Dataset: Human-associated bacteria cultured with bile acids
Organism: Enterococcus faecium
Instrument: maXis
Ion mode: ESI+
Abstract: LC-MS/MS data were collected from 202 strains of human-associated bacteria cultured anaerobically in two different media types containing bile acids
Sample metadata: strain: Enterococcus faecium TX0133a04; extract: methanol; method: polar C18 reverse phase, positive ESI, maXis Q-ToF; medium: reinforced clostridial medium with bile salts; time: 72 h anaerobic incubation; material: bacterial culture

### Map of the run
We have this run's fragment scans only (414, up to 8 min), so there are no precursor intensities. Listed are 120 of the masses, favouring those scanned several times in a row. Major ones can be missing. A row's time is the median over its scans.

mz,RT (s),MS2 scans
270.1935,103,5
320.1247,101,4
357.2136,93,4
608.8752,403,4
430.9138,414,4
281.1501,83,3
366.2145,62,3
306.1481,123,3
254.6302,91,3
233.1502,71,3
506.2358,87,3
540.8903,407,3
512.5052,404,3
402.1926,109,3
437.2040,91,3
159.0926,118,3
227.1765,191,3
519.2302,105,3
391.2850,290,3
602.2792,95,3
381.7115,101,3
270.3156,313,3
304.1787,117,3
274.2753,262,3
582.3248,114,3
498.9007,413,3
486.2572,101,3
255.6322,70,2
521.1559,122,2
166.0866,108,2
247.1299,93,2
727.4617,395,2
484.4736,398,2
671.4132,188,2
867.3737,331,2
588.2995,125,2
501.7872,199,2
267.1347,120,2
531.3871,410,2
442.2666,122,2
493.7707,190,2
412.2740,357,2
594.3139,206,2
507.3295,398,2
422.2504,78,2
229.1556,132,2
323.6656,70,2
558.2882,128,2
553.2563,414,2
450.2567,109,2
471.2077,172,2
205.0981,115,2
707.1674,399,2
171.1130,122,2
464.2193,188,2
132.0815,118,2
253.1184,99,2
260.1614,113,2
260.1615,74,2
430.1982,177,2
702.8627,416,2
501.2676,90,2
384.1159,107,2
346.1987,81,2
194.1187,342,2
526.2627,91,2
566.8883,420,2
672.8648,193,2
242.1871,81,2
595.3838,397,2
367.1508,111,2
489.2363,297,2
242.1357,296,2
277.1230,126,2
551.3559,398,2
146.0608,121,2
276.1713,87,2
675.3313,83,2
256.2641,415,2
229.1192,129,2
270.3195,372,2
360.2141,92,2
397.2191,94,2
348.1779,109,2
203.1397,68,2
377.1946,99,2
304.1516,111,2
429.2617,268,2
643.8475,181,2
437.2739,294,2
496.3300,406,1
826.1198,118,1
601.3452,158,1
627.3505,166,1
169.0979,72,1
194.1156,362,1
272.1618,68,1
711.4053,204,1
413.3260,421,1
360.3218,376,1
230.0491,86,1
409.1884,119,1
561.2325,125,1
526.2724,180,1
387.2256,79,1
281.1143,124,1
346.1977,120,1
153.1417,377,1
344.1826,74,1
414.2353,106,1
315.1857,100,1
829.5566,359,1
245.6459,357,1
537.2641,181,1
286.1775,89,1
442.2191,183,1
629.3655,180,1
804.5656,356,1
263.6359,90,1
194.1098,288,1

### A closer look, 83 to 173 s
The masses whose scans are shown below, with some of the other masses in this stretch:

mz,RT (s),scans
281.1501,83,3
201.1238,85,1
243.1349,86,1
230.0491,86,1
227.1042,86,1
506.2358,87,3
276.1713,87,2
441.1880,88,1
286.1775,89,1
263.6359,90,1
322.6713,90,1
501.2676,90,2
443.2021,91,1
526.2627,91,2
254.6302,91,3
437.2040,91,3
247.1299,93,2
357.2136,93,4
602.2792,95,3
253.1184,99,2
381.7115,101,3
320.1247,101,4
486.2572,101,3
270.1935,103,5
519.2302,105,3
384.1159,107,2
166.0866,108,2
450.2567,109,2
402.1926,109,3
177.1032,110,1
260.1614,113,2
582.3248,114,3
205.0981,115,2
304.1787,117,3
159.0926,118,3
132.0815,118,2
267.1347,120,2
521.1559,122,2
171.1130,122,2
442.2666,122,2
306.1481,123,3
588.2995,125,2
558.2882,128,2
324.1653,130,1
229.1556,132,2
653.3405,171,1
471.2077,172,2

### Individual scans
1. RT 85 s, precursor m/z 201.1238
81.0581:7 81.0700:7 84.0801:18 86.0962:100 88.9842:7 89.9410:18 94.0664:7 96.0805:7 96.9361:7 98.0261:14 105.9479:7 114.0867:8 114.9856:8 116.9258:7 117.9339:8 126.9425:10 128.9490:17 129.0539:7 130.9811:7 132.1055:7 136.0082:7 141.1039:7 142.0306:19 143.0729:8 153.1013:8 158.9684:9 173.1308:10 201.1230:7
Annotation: Tentative composition C9H17N2O3+.
Peak assignments: 201.1230 precursor; 153.1013 C8H13N2O+ (CH4O2 lost); 129.0539 C6H9O3+ (C3H8N2 lost); 96.0805 C6H10N+; 86.0962 C5H12N+; 84.0801 C5H10N+; 81.0700 C6H9+

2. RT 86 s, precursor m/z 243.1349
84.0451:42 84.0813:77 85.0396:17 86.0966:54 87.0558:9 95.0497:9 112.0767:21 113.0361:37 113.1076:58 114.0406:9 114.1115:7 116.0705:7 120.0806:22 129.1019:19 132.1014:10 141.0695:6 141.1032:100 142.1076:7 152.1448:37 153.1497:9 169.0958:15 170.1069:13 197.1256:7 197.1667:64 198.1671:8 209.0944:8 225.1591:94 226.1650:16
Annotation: C11H19N2O4+; most likely C11H18N2O4 as [M+H]+. No structure assigned. Class: Carboxylic acids and derivatives.
Peak assignments: 141.1032 C7H13N2O+; 132.1014 C6H14NO2+; 129.1019 C6H13N2O+; 120.0806 C8H10N+; 116.0705 C5H10NO2+; 113.1076 C6H13N2+; 95.0497 C6H7O+; 87.0558 C3H7N2O+; 86.0966 C5H12N+; 85.0396 C3H5N2O+; 84.0813 C5H10N+; 84.0451 C4H6NO+

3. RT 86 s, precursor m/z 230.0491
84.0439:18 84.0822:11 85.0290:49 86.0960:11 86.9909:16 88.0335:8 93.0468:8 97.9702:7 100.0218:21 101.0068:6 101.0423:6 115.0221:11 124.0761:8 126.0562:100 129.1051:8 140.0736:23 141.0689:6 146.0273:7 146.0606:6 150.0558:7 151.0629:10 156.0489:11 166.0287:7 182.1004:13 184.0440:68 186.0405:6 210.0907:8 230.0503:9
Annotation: The ion is C9H12NO4S+. This scan alone may not settle the call.

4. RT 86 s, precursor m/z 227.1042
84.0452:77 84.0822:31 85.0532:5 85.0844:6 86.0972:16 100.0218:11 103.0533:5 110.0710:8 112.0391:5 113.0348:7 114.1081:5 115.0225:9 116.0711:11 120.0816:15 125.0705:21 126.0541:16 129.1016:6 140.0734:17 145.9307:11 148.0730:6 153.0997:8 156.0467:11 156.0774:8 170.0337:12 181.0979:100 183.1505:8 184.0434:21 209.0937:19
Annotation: C10H15N2O4+; most likely C10H14N2O4 as [M+H]+. No structure assigned. This scan alone may not settle the call.
Peak assignments: 181.0979 C9H13N2O2+ (CH2O2 lost); 129.1016 C6H13N2O+ (C4H2O3 lost); 126.0541 C6H8NO2+; 125.0705 C6H9N2O+; 120.0816 C8H10N+; 116.0711 C5H10NO2+; 113.0348 C4H5N2O2+; 112.0391 C5H6NO2+; 103.0533 C8H7+; 86.0972 C5H12N+; 84.0452 C4H6NO+

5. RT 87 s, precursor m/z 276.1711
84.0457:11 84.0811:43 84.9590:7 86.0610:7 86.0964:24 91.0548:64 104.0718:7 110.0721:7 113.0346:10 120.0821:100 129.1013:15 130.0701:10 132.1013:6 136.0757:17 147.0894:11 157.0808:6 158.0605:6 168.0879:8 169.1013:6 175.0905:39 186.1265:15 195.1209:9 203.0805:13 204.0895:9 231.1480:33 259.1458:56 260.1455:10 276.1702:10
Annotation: Tentative composition C15H22N3O2+. This scan alone may not settle the call.

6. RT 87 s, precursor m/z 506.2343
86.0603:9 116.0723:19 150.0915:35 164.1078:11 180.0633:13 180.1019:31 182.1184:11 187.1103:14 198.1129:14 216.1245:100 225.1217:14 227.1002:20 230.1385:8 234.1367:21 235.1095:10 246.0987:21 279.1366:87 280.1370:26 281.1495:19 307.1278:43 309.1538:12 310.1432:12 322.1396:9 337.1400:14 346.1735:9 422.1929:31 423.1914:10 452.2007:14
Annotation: C21H36N3O11+; most likely C21H35N3O11 as [M+H]+. No structure assigned.
Ranked candidates for C21H35N3O11 [M+H]+: CC(C)C(NCC(=O)C(O)C(O)C(O)CO)C(=O)NC(CCC(=O)O)C(=O)N1CCCC1C(=O)O (in silico): 13%; not listed: 87%
Peak assignments: 452.2007 C21H30N3O8+ (3 H2O lost); 422.1929 C20H28N3O7+; 310.1432 C19H20NO3+; 309.1538 C13H25O8+; 281.1495 C14H21N2O4+; 279.1366 C19H19O2+; 246.0987 C13H14N2O3+•; 234.1367 C13H18N2O2+•; 230.1385 C11H20NO4+; 216.1245 C13H16N2O+•; 198.1129 C10H16NO3+; 187.1103 C11H13N3+•; 182.1184 C10H16NO2+; 180.1019 C10H14NO2+; 164.1078 C10H14NO+; 150.0915 C9H12NO+; 86.0603 C4H8NO+

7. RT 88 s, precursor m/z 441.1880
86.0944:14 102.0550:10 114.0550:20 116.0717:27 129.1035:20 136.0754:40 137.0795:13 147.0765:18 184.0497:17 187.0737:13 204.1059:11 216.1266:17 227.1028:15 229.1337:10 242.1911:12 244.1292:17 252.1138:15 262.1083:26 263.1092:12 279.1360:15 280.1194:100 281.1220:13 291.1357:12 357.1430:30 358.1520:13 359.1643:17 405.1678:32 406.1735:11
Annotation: C20H29N2O9+; most likely C20H28N2O9 as [M+H]+. No structure assigned. This scan alone may not settle the call.
Ranked candidates for C20H28N2O9 [M+H]+: O=C(CNC(Cc1ccc(O)cc1)C(=O)N1CCCC1C(=O)O)C(O)C(O)C(O)CO (in silico): 6%; O=C(O)C1CCCN1C(=O)C(Cc1ccc(O)cc1)NCC1(O)OC(CO)C(O)C1O (in silico): 5%; not listed: 89%
Peak assignments: 405.1678 C20H25N2O7+ (2 H2O lost); 358.1520 C19H22N2O5+•; 357.1430 C19H21N2O5+; 280.1194 C14H18NO5+; 262.1083 C14H16NO4+; 252.1138 C17H16O2+•; 242.1911 C17H24N+; 229.1337 C14H17N2O+; 227.1028 C10H15N2O4+; 216.1266 C13H16N2O+•; 147.0765 C5H11N2O3+; 136.0754 C8H10NO+; 114.0550 C5H8NO2+; 102.0550 C4H8NO2+

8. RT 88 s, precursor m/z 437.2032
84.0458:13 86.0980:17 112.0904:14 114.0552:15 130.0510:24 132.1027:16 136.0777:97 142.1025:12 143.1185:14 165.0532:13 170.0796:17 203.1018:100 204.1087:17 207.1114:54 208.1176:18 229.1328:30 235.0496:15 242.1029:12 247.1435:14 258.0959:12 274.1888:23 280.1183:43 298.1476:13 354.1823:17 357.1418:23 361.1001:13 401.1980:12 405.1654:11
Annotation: Tentative composition C20H29N4O7+.

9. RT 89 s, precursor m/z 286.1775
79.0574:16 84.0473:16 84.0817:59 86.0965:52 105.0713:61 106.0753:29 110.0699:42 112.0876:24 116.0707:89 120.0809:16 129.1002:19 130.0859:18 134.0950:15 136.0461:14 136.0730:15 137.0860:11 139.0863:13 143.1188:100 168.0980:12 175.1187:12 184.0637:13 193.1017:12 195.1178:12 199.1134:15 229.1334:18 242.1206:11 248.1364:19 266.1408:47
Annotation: The ion is C13H24N3O4+. This scan alone may not settle the call.

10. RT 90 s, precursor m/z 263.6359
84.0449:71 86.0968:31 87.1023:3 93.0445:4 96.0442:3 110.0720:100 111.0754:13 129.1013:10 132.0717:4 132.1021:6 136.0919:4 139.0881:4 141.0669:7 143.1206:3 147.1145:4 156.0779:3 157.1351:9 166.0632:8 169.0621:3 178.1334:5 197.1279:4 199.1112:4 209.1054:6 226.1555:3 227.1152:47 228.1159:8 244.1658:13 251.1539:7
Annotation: Unknown.

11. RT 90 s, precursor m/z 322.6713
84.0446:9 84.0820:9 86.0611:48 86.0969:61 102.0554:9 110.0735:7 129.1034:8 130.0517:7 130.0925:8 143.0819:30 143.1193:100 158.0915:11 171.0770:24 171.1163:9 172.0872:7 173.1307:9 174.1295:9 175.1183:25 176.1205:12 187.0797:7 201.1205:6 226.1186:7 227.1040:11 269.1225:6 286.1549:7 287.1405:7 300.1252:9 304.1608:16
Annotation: By mass alone: 102.0554 C4H8NO2+, 86.0969 C5H12N+, 84.0446 C4H6NO+.

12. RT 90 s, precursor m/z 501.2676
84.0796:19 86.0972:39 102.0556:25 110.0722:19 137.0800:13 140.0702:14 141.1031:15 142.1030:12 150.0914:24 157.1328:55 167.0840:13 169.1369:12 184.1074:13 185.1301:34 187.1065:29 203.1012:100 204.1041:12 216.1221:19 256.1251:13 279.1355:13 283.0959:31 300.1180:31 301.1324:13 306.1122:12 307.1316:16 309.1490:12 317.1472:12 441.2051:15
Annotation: C21H37N6O8+; most likely C21H36N6O8 as [M+H]+. No structure assigned. This scan alone may not settle the call.
Peak assignments: 300.1180 C12H18N3O6+; 279.1355 C14H19N2O4+; 256.1251 C6H18N5O6+; 216.1221 C10H18NO4+; 184.1074 C8H14N3O2+; 157.1328 C8H17N2O+; 150.0914 C9H12NO+; 141.1031 C7H13N2O+; 140.0702 C7H10NO2+; 137.0800 C5H13O4+; 102.0556 C4H8NO2+; 86.0972 C5H12N+

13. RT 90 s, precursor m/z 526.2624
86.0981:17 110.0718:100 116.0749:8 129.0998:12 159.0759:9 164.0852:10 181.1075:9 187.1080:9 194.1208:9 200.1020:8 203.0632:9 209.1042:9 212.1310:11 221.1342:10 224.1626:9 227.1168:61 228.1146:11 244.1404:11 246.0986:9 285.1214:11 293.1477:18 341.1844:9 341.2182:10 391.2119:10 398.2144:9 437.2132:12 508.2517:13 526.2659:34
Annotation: Tentative composition C22H36N7O8+.
Ranked candidates for C22H35N7O8 [M+H]+: CCC(C)C(NC(=O)C(C)NC(=O)C(Cc1cnc[nH]1)NC(=O)CN)C(=O)NC(CCC(=O)O)C(=O)O: 5%; CC(C)CC(NC(=O)CNC(=O)C(N)CCC(=O)O)C(=O)NC(Cc1cnc[nH]1)C(=O)NC(C)C(=O)O: 5%; not listed: 90%
Peak assignments: 526.2659 precursor; 508.2517 C22H34N7O7+ (H2O lost); 437.2132 C19H29N6O6+ (C3H7NO2 lost); 398.2144 C16H28N7O5+; 244.1404 C9H18N5O3+; 228.1146 C15H16O2+•; 224.1626 C9H18N7+; 212.1310 C14H16N2+•; 209.1042 C9H13N4O2+; 200.1020 C8H14N3O3+; 187.1080 C8H15N2O3+; 159.0759 C6H11N2O3+; 110.0718 C5H8N3+

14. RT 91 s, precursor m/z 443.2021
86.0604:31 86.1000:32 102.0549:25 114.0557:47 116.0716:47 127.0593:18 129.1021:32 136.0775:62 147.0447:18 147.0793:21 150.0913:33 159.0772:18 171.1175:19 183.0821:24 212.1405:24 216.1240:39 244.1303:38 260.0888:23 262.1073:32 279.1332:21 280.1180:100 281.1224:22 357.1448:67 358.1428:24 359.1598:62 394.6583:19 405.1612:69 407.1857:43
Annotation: Tentative composition C20H31N2O9+. This scan alone may not settle the call.
Peak assignments: 359.1598 C19H23N2O5+; 357.1448 C19H21N2O5+; 280.1180 C14H18NO5+; 279.1332 C14H19N2O4+; 262.1073 C14H16NO4+; 260.0888 C11H16O7+•; 216.1240 C10H18NO4+; 171.1175 C13H15+; 159.0772 C6H11N2O3+; 150.0913 C9H12NO+; 147.0447 C9H7O2+; 129.1021 C6H13N2O+; 114.0557 C5H8NO2+; 102.0549 C4H8NO2+; 86.0604 C4H8NO+

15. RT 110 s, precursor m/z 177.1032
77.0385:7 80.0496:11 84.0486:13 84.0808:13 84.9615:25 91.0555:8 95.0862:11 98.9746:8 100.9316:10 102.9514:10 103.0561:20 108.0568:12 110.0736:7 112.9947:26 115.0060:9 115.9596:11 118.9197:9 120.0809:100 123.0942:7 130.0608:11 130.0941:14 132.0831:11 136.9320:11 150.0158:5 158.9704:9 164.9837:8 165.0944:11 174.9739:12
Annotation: The ion is C10H13N2O+. This scan alone may not settle the call. Some main peaks are unassigned, so the spectrum may be mixed.

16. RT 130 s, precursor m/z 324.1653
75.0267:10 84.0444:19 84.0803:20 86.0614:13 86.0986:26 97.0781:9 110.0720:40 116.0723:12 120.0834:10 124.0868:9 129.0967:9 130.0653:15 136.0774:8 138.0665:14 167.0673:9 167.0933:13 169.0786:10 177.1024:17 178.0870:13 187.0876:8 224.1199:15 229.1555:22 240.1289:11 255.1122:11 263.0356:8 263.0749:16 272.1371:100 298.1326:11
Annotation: By mass alone: 124.0868 C6H10N3+, 84.0803 C5H10N+, 84.0444 C4H6NO+.

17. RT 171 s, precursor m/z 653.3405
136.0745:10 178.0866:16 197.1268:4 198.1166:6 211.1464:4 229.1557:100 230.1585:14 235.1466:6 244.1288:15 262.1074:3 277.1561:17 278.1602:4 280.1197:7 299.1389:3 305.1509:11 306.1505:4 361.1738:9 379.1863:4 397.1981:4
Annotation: C31H49N4O11+; most likely C31H48N4O11 as [M+H]+. No structure assigned.
Ranked candidates for C31H48N4O11 [M+H]+: CCC(C)C(NC(=O)C1CCCN1C(=O)C(NC(=O)C(Cc1ccc(O)cc1)NCC(=O)C(O)C(O)C(O)CO)C(C)C)C(=O)O (in silico): 5%; CC(C)CC(NC(=O)C1CCCN1C(=O)C(NC(=O)C(Cc1ccc(O)cc1)NCC(=O)C(O)C(O)C(O)CO)C(C)C)C(=O)O (in silico): 5%; not listed: 90%
Peak assignments: 397.1981 C19H29N2O7+; 305.1509 C16H21N2O4+; 277.1561 C15H21N2O3+; 244.1288 C10H18N3O4+; 229.1557 C11H21N2O3+; 178.0866 C10H12NO2+; 136.0745 C6H8N4+•

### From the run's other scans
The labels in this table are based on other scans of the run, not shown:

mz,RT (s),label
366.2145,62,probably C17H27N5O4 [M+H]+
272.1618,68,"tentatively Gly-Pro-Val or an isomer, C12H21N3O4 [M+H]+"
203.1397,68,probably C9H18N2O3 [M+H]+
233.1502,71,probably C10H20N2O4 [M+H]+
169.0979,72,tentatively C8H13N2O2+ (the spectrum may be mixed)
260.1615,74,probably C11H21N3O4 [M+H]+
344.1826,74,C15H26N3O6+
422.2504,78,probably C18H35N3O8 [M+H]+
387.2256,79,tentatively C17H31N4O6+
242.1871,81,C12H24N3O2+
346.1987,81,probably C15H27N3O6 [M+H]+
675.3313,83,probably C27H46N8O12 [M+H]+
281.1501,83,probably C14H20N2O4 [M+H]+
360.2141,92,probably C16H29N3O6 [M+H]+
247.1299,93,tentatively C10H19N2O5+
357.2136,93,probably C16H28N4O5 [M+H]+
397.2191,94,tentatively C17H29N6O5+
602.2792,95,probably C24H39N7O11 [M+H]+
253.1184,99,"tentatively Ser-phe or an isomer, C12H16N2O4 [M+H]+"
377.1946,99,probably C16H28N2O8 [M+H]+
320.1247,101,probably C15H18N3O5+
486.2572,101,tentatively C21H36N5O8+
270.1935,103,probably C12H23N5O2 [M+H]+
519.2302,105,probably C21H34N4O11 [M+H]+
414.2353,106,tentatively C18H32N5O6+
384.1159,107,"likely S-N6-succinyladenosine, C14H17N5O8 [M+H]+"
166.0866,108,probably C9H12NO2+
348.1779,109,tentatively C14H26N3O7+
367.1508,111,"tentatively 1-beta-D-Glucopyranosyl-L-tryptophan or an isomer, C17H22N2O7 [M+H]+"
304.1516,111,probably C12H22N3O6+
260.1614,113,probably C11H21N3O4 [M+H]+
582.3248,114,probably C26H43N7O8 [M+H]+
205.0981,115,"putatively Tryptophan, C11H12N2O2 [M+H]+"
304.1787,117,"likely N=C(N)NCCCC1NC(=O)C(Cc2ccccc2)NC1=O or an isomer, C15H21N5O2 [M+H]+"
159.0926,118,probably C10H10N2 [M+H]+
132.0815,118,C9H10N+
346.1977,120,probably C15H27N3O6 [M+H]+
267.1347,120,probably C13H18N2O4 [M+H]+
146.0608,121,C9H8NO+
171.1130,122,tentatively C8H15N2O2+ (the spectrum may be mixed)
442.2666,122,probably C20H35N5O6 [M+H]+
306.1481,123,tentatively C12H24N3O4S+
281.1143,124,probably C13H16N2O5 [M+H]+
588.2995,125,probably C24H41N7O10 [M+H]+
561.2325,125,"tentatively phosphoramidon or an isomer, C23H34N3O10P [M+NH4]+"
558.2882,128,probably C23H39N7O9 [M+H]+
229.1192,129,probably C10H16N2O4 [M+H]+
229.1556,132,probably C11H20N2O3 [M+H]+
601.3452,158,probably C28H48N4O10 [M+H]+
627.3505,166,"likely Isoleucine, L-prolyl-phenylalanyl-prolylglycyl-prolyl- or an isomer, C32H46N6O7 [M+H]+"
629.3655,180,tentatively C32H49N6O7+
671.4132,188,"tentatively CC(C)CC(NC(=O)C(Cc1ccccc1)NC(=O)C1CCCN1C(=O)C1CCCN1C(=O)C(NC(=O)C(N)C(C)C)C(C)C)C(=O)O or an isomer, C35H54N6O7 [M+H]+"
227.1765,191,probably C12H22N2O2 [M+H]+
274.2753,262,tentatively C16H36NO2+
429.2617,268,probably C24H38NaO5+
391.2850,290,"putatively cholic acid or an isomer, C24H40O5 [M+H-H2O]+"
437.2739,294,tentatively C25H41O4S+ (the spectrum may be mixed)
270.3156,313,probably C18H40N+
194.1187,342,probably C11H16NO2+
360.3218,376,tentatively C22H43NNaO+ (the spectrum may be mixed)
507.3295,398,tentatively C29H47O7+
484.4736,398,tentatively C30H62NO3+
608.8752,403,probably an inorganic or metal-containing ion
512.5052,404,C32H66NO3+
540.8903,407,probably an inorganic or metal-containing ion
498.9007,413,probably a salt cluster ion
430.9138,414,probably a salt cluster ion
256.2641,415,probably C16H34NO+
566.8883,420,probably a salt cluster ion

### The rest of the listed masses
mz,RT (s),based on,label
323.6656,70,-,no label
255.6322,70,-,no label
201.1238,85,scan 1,tentatively C9H17N2O3+
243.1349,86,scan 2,probably C11H18N2O4 [M+H]+
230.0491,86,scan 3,probably C9H12NO4S+
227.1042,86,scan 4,probably C10H14N2O4 [M+H]+
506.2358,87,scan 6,probably C21H35N3O11 [M+H]+
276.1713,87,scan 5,tentatively C15H22N3O2+
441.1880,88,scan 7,probably C20H28N2O9 [M+H]+
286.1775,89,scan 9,probably C13H24N3O4+
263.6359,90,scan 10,no label
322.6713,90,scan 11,no label
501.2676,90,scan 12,probably C21H36N6O8 [M+H]+
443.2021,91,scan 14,tentatively C20H31N2O9+
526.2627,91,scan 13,tentatively C22H36N7O8+
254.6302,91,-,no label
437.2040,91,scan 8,tentatively C20H29N4O7+
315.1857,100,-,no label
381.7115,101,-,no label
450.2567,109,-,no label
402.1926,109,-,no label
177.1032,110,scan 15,probably C10H13N2O+ (the spectrum may be mixed)
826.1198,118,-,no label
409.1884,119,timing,probably [2M+H]+ of the molecule that gives 205.0981 (putatively Tryptophan)
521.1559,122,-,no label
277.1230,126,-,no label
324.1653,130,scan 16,no label
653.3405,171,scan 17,probably C31H48N4O11 [M+H]+
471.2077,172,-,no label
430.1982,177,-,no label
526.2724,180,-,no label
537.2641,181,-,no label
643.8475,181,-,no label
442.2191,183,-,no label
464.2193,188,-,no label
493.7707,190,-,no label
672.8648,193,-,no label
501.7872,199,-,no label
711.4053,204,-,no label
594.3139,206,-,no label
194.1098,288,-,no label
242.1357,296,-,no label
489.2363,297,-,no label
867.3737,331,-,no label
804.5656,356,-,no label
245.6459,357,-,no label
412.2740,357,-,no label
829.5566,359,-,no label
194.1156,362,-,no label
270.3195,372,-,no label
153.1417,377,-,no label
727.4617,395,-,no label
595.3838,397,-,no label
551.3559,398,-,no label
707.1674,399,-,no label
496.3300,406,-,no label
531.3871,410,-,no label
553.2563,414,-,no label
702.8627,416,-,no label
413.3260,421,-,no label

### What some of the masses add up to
- At 115 s, 2 masses probably come from one molecule, putatively Tryptophan (C11H12N2O2): 205.0981 [M+H]+ and 409.1884 [2M+H]+.